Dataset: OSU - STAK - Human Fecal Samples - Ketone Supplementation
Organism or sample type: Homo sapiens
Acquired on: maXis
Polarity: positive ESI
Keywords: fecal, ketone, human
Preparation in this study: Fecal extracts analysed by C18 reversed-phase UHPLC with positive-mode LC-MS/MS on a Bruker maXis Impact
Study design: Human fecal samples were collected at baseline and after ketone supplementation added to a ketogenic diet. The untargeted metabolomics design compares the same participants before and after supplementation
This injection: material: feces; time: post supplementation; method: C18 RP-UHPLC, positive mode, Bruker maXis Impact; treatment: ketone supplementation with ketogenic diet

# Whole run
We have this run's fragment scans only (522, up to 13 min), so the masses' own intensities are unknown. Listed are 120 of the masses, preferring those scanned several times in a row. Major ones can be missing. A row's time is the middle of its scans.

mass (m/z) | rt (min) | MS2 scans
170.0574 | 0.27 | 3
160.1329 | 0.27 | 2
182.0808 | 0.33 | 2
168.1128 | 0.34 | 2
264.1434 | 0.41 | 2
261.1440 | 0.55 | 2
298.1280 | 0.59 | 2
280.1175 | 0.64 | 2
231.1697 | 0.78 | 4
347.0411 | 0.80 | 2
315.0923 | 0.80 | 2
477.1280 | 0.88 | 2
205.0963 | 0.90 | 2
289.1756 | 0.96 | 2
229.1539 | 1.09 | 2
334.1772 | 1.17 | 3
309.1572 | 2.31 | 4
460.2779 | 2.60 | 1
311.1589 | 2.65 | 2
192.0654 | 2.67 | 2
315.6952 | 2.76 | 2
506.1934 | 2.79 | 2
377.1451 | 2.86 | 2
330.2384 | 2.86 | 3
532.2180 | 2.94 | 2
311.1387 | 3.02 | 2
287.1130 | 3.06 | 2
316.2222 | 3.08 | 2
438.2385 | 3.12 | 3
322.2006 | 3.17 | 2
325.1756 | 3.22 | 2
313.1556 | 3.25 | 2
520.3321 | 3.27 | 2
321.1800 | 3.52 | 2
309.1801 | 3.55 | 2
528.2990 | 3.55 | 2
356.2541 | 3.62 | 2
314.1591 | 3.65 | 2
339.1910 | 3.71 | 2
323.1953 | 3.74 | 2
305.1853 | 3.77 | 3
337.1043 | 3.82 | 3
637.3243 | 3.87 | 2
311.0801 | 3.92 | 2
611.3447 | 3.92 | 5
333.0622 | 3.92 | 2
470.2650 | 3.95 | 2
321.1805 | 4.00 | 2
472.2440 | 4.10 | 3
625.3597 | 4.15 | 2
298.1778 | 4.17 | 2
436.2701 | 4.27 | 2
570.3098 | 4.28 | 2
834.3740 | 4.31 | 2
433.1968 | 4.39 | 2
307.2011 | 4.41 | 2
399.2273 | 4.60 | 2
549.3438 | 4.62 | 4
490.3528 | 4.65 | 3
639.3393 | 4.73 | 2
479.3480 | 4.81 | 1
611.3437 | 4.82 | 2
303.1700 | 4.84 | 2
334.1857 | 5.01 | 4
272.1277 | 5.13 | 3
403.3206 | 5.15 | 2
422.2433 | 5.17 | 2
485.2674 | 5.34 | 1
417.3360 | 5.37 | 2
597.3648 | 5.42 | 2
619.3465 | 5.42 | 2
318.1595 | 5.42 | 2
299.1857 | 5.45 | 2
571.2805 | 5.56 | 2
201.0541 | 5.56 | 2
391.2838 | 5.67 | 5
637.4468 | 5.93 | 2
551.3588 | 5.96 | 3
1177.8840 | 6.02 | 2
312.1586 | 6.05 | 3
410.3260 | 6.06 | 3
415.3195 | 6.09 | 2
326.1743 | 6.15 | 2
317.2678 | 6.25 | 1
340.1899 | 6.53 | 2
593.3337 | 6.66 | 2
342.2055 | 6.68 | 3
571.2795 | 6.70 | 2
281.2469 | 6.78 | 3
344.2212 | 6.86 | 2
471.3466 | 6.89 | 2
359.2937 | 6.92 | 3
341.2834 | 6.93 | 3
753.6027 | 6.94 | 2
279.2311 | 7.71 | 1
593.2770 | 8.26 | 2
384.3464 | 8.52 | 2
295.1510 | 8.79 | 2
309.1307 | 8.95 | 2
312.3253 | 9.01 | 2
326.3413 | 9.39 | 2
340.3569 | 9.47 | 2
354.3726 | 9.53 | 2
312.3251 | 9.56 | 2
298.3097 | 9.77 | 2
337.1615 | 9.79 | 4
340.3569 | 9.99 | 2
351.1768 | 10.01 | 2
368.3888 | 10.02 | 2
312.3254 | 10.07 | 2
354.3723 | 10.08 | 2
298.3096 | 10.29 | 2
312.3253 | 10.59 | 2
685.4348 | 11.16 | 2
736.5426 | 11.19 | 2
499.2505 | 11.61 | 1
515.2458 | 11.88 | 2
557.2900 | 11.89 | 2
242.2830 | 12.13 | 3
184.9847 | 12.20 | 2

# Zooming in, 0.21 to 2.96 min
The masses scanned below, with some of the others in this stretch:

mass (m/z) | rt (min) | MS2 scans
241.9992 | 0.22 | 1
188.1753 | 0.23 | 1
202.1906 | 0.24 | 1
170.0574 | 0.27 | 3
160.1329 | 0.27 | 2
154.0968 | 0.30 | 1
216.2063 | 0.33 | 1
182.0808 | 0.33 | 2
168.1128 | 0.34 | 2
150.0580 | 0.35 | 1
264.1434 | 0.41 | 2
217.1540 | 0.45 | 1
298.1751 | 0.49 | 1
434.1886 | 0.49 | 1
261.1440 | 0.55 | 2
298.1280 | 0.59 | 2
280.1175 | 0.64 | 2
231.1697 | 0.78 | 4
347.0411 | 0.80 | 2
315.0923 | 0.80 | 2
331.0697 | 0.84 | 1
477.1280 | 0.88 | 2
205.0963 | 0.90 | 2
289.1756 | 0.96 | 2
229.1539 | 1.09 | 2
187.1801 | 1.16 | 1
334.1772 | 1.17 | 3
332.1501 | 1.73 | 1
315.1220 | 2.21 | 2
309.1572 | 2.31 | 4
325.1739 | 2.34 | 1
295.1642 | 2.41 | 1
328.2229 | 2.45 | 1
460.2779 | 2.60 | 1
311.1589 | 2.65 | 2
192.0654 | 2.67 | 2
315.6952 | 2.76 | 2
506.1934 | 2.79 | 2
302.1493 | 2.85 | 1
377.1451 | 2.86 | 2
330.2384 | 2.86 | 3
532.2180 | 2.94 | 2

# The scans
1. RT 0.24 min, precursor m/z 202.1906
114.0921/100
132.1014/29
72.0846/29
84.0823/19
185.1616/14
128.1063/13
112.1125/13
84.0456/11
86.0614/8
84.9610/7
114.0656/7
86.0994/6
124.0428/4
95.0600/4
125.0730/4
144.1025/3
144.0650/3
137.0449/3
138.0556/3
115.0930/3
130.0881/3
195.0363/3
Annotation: Best ion formula, uncertain: C10H24N3O+. This spectrum alone may not be enough to confirm it.
Peaks:
  95.0600: C5H7N2+
  112.1125: C7H14N+ (loss of C3H10N2O)
  114.0921: C6H12NO+ (loss of C4H12N2)
  128.1063: C7H14NO+ (loss of C3H10N2)
Possible structures for C10H23N3O [M+H]+ (probability):
  N-[4-(4-aminobutylamino)butyl]acetamide, CC(=O)NCCCCNCCCCN (0.13)
  N-[3-(4-aminobutylamino)propyl]propanamide, CCC(=O)NCCCNCCCCN (in silico) (0.07)
  not listed (0.80)

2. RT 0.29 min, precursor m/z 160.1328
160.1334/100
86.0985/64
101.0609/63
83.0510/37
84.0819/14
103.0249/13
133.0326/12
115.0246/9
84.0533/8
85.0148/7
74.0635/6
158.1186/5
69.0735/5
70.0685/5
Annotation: Composition C8H18NO2+; not identified further. This scan alone may not settle the call.

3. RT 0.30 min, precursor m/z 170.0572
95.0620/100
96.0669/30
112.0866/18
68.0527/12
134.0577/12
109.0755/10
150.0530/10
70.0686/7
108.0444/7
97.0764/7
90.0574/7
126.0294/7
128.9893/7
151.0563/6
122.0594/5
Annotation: Best ion formula, uncertain: C6H13KNO2+. This ion alone may not settle the call. Some main peaks are unassigned, so the spectrum may be mixed.

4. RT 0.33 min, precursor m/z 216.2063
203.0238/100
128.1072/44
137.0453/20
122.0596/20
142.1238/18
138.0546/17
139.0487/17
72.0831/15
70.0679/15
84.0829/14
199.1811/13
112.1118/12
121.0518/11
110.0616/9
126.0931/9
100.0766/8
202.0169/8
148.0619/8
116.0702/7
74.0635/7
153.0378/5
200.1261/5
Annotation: Losses from the precursor: NH3 to 199.1811. Small ions: 128.1072 C7H14NO+, 112.1118 C7H14N+.

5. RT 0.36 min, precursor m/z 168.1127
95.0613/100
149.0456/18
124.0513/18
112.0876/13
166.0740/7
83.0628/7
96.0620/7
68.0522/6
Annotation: Ion C8H14N3O+, likely [M+H]+ of C8H13N3O; structure open. This scan alone may not settle the call.
Peaks:
  95.0613: C5H7N2+ (loss of C3H7NO)
  112.0876: C5H10N3+ (loss of C3H4O)
  124.0513: C5H6N3O+ (loss of C3H8)

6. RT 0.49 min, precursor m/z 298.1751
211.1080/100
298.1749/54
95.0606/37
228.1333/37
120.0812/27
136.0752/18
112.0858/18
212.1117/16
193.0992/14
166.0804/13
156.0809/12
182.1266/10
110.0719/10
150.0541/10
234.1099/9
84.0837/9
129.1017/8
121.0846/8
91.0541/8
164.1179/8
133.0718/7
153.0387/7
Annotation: Small ions: 164.1179 C9H14N3+, 120.0812 C8H10N+, 95.0606 C5H7N2+, 91.0541 C7H7+. Possible markers: 120.0812 (phenylalanine immonium). Ranked ion formulas (unconfirmed): C14H24N3O4+ 0.42.

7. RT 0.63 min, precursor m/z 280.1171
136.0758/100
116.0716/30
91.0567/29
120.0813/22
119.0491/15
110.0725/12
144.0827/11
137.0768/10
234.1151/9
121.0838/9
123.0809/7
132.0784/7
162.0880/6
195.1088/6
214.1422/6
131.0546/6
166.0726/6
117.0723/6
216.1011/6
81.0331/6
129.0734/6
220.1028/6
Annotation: Ion C14H18NO5+, likely [M+H]+ of C14H17NO5; structure open. Likely class: Carboxylic acids and derivatives. This scan alone may not settle the call.
Peaks:
  81.0331: C5H5O+ (loss of C9H13NO4)
  119.0491: C8H7O+ (loss of C6H11NO4)
  120.0813: C8H10N+ (loss of C6H8O5)
  123.0809: C8H11O+ (loss of C6H7NO4)
  136.0758: C8H10NO+ (loss of C6H8O4)
  216.1011: C13H14NO2+ (loss of CH2O2 + H2O)

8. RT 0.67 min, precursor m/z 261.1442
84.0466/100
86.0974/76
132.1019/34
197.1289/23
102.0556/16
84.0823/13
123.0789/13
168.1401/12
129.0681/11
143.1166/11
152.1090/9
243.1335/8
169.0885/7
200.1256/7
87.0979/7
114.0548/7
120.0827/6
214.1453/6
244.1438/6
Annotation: Composition C11H21N2O5+; not identified further. This scan alone may not settle the call.

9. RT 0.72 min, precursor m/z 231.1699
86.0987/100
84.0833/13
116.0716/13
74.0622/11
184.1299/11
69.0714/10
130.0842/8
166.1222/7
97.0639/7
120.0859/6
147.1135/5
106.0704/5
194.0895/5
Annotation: Composition C11H23N2O3+; not identified further. This scan alone may not settle the call. Some main peaks are unassigned, so the spectrum may be mixed.

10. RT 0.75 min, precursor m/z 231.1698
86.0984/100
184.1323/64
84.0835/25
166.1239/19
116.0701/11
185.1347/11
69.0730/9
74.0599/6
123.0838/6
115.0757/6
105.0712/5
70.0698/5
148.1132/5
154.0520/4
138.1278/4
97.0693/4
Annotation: Composition C11H23N2O3+; not identified further. This scan alone may not settle the call. Some main peaks are unassigned, so the spectrum may be mixed.

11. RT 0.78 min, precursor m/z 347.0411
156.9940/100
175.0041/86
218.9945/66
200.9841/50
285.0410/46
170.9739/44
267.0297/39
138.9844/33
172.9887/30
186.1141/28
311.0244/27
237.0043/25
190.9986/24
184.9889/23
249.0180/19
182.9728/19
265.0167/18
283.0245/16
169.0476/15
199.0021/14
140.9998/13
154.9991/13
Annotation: Likely iron adduct ion: FeC12H19O8+.

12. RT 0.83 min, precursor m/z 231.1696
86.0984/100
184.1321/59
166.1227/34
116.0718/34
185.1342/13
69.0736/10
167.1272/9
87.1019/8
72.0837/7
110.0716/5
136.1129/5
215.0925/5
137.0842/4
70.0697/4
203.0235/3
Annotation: Composition C11H23N2O3+; not identified further. This scan alone may not settle the call.

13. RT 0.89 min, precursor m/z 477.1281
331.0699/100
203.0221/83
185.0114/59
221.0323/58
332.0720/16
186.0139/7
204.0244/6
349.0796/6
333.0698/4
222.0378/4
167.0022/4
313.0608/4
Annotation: Likely metal adduct ion.

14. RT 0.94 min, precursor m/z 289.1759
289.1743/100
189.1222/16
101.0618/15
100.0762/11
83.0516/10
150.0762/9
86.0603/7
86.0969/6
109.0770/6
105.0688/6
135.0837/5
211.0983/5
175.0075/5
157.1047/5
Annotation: Best ion formula, uncertain: C13H25N2O5+.

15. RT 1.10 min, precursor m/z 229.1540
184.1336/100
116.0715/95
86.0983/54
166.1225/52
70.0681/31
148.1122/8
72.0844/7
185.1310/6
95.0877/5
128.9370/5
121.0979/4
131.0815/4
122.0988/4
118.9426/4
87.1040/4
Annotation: Ion C11H21N2O3+, likely [M+H]+ of C11H20N2O3; structure open. Likely class: Carboxylic acids and derivatives. This scan alone may not settle the call.
Peaks:
  116.0715: C5H10NO2+ (loss of C6H11NO)
  121.0979: C4H13N2O2+ (loss of C7H8O)
  131.0815: C5H11N2O2+ (loss of C6H10O)
  148.1122: C10H14N+
  166.1225: C10H16NO+ (loss of CH5NO2)
  184.1336: C10H18NO2+ (loss of CH3NO)
Possible structures for C11H20N2O3 [M+H]+ (probability):
  H-Ile-Pro-OH, CCC(C)C(N)C(=O)N1CCCC1C(=O)O (0.26)
  Leucylproline, CC(C)CC(N)C(=O)N1CCCC1C(=O)O (0.14)
  not listed (0.60)

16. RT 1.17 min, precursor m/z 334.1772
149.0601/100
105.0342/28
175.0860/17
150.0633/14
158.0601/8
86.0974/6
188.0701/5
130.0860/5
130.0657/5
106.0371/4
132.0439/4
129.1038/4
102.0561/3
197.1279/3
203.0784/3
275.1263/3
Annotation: Best ion formula, uncertain: C17H24N3O4+. This spectrum alone may not be enough to confirm it.
Peaks:
  86.0974: C5H12N+
  105.0342: C7H5O+
  130.0657: C9H8N+
  130.0860: C6H12NO2+
  132.0439: C8H6NO+
  149.0601: C9H9O2+ (loss of C8H15N3O2)
  158.0601: C10H8NO+ (loss of C7H16N2O3)
  175.0860: C10H11N2O+ (loss of C7H13NO3)
  188.0701: C11H10NO2+ (loss of C6H14N2O2)
Possible structures for C17H23N3O4 [M+H]+ (probability):
  Ala-Pro-Phe, CC(N)C(=O)N1CCCC1C(=O)NC(Cc1ccccc1)C(=O)O (0.28)
  not listed (0.72)

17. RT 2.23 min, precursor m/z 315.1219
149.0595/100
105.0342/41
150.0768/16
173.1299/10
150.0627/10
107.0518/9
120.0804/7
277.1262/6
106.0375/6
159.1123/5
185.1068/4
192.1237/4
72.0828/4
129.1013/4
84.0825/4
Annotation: Tentatively Diethylene glycol dibenzoate, O=C(OCCOCCOC(=O)c1ccccc1)c1ccccc1 (C18H18O5, [M+H]+). This scan alone may not settle the call.
Peaks:
  105.0342: C7H5O+
  149.0595: C9H9O2+ (loss of C9H10O3)
Possible structures for C18H18O5 [M+H]+ (probability):
  Diethylene glycol dibenzoate, O=C(OCCOCCOC(=O)c1ccccc1)c1ccccc1 (0.57)
  not listed (0.43)

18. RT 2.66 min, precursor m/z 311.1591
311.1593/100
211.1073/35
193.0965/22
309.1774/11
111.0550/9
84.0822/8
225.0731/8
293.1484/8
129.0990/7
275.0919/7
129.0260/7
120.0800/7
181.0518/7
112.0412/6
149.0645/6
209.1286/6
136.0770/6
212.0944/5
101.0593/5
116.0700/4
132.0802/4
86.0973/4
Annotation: Best ion formula, uncertain: C15H23N2O5+.
Peaks:
  86.0973: C5H12N+
  101.0593: C5H9O2+
  111.0550: C5H7N2O+
  116.0700: C5H10NO2+ (loss of C10H13NO3)
  120.0800: C8H10N+ (loss of C7H13NO5)
  132.0802: C9H10N+ (loss of C6H13NO5)
  181.0518: C12H7NO+•
  193.0965: C10H13N2O2+ (loss of C5H10O3)
  209.1286: C11H17N2O2+ (loss of C4H6O3)
  211.1073: C10H15N2O3+ (loss of C5H8O2)
  212.0944: C13H12N2O+•
  293.1484: C15H21N2O4+ (loss of H2O)
  311.1593: C15H23N2O5+ (precursor)

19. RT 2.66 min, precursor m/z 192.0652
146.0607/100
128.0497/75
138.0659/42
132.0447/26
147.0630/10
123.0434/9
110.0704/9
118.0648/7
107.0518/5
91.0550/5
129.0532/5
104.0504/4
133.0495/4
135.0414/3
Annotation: [M+H]+ of C10H9NO3, probably (2-oxo-2,3-dihydro-1H-indol-3-yl)acetic acid, O=C(O)CC1C(O)=Nc2ccccc21. Likely class: Indoles and derivatives.
Peaks:
  91.0550: C7H7+ benzyl/tropylium
  118.0648: C8H8N+ (loss of C2H2O3)
  123.0434: C7H7O2+ (loss of C3H3NO)
  128.0497: C9H6N+ (loss of CH2O2 + H2O)
  132.0447: C8H6NO+ (loss of C2H4O2)
  146.0607: C9H8NO+ (loss of CH2O2)
Possible structures for C10H9NO3 [M+H]+ (probability):
  (2-oxo-2,3-dihydro-1H-indol-3-yl)acetic acid, O=C(O)CC1C(O)=Nc2ccccc21 (0.74)
  3-hydroxy-3,4-dihydro-1H-1-benzazepine-2,5-dione, O=C1CC(O)C(=O)Nc2ccccc21 (0.05)
  not listed (0.21)

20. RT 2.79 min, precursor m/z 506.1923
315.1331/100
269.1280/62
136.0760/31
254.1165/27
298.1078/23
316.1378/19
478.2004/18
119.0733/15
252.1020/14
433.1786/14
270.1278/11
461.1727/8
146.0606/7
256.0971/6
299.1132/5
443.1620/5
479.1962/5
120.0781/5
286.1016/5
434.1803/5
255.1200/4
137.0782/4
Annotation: Ion C27H28N3O7+, likely [M+H]+ of C27H27N3O7; structure open. Likely class: Carboxylic acids and derivatives.
Peaks:
  119.0733: C8H9N+•
  136.0760: C8H10NO+
  146.0606: C9H8NO+
  252.1020: C16H14NO2+
  254.1165: C16H16NO2+
  256.0971: C15H14NO3+
  269.1280: C16H17N2O2+
  270.1278: C20H16N+
  298.1078: C17H16NO4+
  315.1331: C17H19N2O4+ (loss of C10H9NO3)
  443.1620: C26H23N2O5+ (loss of CH5NO2)
  461.1727: C26H25N2O6+ (loss of CH3NO)
Possible structures for C27H27N3O7 [M+H]+ (probability):
  NC1Cc2ccc(O)c(c2)Oc2ccc(cc2)CC(C(=O)O)NC(=O)C(Cc2ccc(O)cc2)NC1=O (in silico) (0.14)
  NC1Cc2ccc(cc2)Oc2cc(ccc2O)CC(C(=O)O)N=C(O)C(Cc2ccc(O)cc2)N=C1O (in silico) (0.03)
  not listed (0.83)

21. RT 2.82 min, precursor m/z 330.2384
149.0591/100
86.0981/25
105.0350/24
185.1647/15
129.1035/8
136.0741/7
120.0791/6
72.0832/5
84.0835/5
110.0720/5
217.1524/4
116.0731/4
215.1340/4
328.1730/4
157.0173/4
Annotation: Ion C16H32N3O4+, likely [M+H]+ of C16H31N3O4; structure open. This scan alone may not settle the call.
Peaks:
  110.0720: C5H8N3+
  149.0591: C9H9O2+
  185.1647: C10H21N2O+ (loss of C6H11NO3)
Possible structures for C16H31N3O4 [M+H]+ (probability):
  Leu-Val-Val, CC(C)CC(N)C(=O)NC(C(=O)NC(C(=O)O)C(C)C)C(C)C (0.07)
  Ile-Val-Val, CCC(C)C(N)C(=O)NC(C(=O)NC(C(=O)O)C(C)C)C(C)C (0.04)
  Val-Leu-Val, CC(C)CC(NC(=O)C(N)C(C)C)C(=O)NC(C(=O)O)C(C)C (0.04)
  not listed (0.85)

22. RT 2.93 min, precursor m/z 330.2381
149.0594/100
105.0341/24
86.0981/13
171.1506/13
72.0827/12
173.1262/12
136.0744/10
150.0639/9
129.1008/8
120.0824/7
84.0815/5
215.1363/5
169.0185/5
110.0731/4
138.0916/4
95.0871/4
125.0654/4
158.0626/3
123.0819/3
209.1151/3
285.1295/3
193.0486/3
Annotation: Ion C16H32N3O4+, likely [M+H]+ of C16H31N3O4; structure open. This scan alone may not settle the call.
Peaks:
  84.0815: C5H10N+
  105.0341: C7H5O+
  138.0916: C8H12NO+ (loss of C8H20N2O3)
  149.0594: C9H9O2+
Possible structures for C16H31N3O4 [M+H]+ (probability):
  Leu-Val-Val, CC(C)CC(N)C(=O)NC(C(=O)NC(C(=O)O)C(C)C)C(C)C (0.07)
  Ile-Val-Val, CCC(C)C(N)C(=O)NC(C(=O)NC(C(=O)O)C(C)C)C(C)C (0.04)
  Val-Leu-Val, CC(C)CC(NC(=O)C(N)C(C)C)C(=O)NC(C(=O)O)C(C)C (0.04)
  not listed (0.85)

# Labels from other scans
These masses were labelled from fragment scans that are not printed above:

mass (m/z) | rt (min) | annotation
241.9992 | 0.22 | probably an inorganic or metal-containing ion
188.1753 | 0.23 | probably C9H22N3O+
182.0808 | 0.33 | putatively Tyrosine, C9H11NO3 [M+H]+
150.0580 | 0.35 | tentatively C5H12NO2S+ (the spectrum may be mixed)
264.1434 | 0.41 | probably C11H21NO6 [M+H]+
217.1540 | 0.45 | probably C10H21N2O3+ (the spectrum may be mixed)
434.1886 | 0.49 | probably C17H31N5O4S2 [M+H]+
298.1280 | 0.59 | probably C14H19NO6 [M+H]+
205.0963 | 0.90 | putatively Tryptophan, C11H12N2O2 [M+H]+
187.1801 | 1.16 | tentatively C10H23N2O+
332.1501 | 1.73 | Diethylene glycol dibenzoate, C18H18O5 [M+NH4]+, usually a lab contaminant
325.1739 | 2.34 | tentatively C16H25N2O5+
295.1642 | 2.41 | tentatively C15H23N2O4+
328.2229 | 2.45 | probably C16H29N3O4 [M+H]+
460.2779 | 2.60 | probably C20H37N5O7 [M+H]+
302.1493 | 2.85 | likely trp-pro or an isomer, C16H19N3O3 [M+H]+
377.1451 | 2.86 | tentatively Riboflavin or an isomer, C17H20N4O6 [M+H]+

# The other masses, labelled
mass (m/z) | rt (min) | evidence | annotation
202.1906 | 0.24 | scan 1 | tentatively C10H24N3O+
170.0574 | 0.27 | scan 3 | tentatively C6H13KNO2+ (the spectrum may be mixed)
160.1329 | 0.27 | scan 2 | probably C8H18NO2+
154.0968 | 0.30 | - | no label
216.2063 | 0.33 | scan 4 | no label
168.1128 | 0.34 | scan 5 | probably C8H13N3O [M+H]+
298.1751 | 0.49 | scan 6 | no label
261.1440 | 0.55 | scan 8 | probably C11H21N2O5+
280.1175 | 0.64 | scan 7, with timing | probably [M+H-H2O]+ of the molecule that gives 298.1280 (C14H19NO6)
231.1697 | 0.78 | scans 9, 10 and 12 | probably C11H23N2O3+ (the spectrum may be mixed)
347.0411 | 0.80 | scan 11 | probably an iron adduct ion
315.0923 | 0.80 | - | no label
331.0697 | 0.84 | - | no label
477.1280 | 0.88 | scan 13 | probably a metal adduct ion
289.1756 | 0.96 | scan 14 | tentatively C13H25N2O5+
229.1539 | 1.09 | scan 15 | probably C11H20N2O3 [M+H]+
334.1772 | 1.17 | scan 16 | tentatively C17H24N3O4+
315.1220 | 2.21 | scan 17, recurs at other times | tentatively Diethylene glycol dibenzoate, C18H18O5 [M+H]+, usually a lab contaminant (perhaps background, or a peak's tail)
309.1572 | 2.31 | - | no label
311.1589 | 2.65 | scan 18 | tentatively C15H23N2O5+
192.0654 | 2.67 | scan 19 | likely (2-oxo-2,3-dihydro-1H-indol-3-yl)acetic acid, C10H9NO3 [M+H]+
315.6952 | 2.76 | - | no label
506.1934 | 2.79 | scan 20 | probably C27H27N3O7 [M+H]+
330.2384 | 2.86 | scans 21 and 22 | probably C16H31N3O4 [M+H]+
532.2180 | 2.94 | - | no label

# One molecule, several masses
- At 0.59 min, 2 masses probably come from one molecule, C14H19NO6: 298.1280 [M+H]+ and 280.1175 [M+H-H2O]+.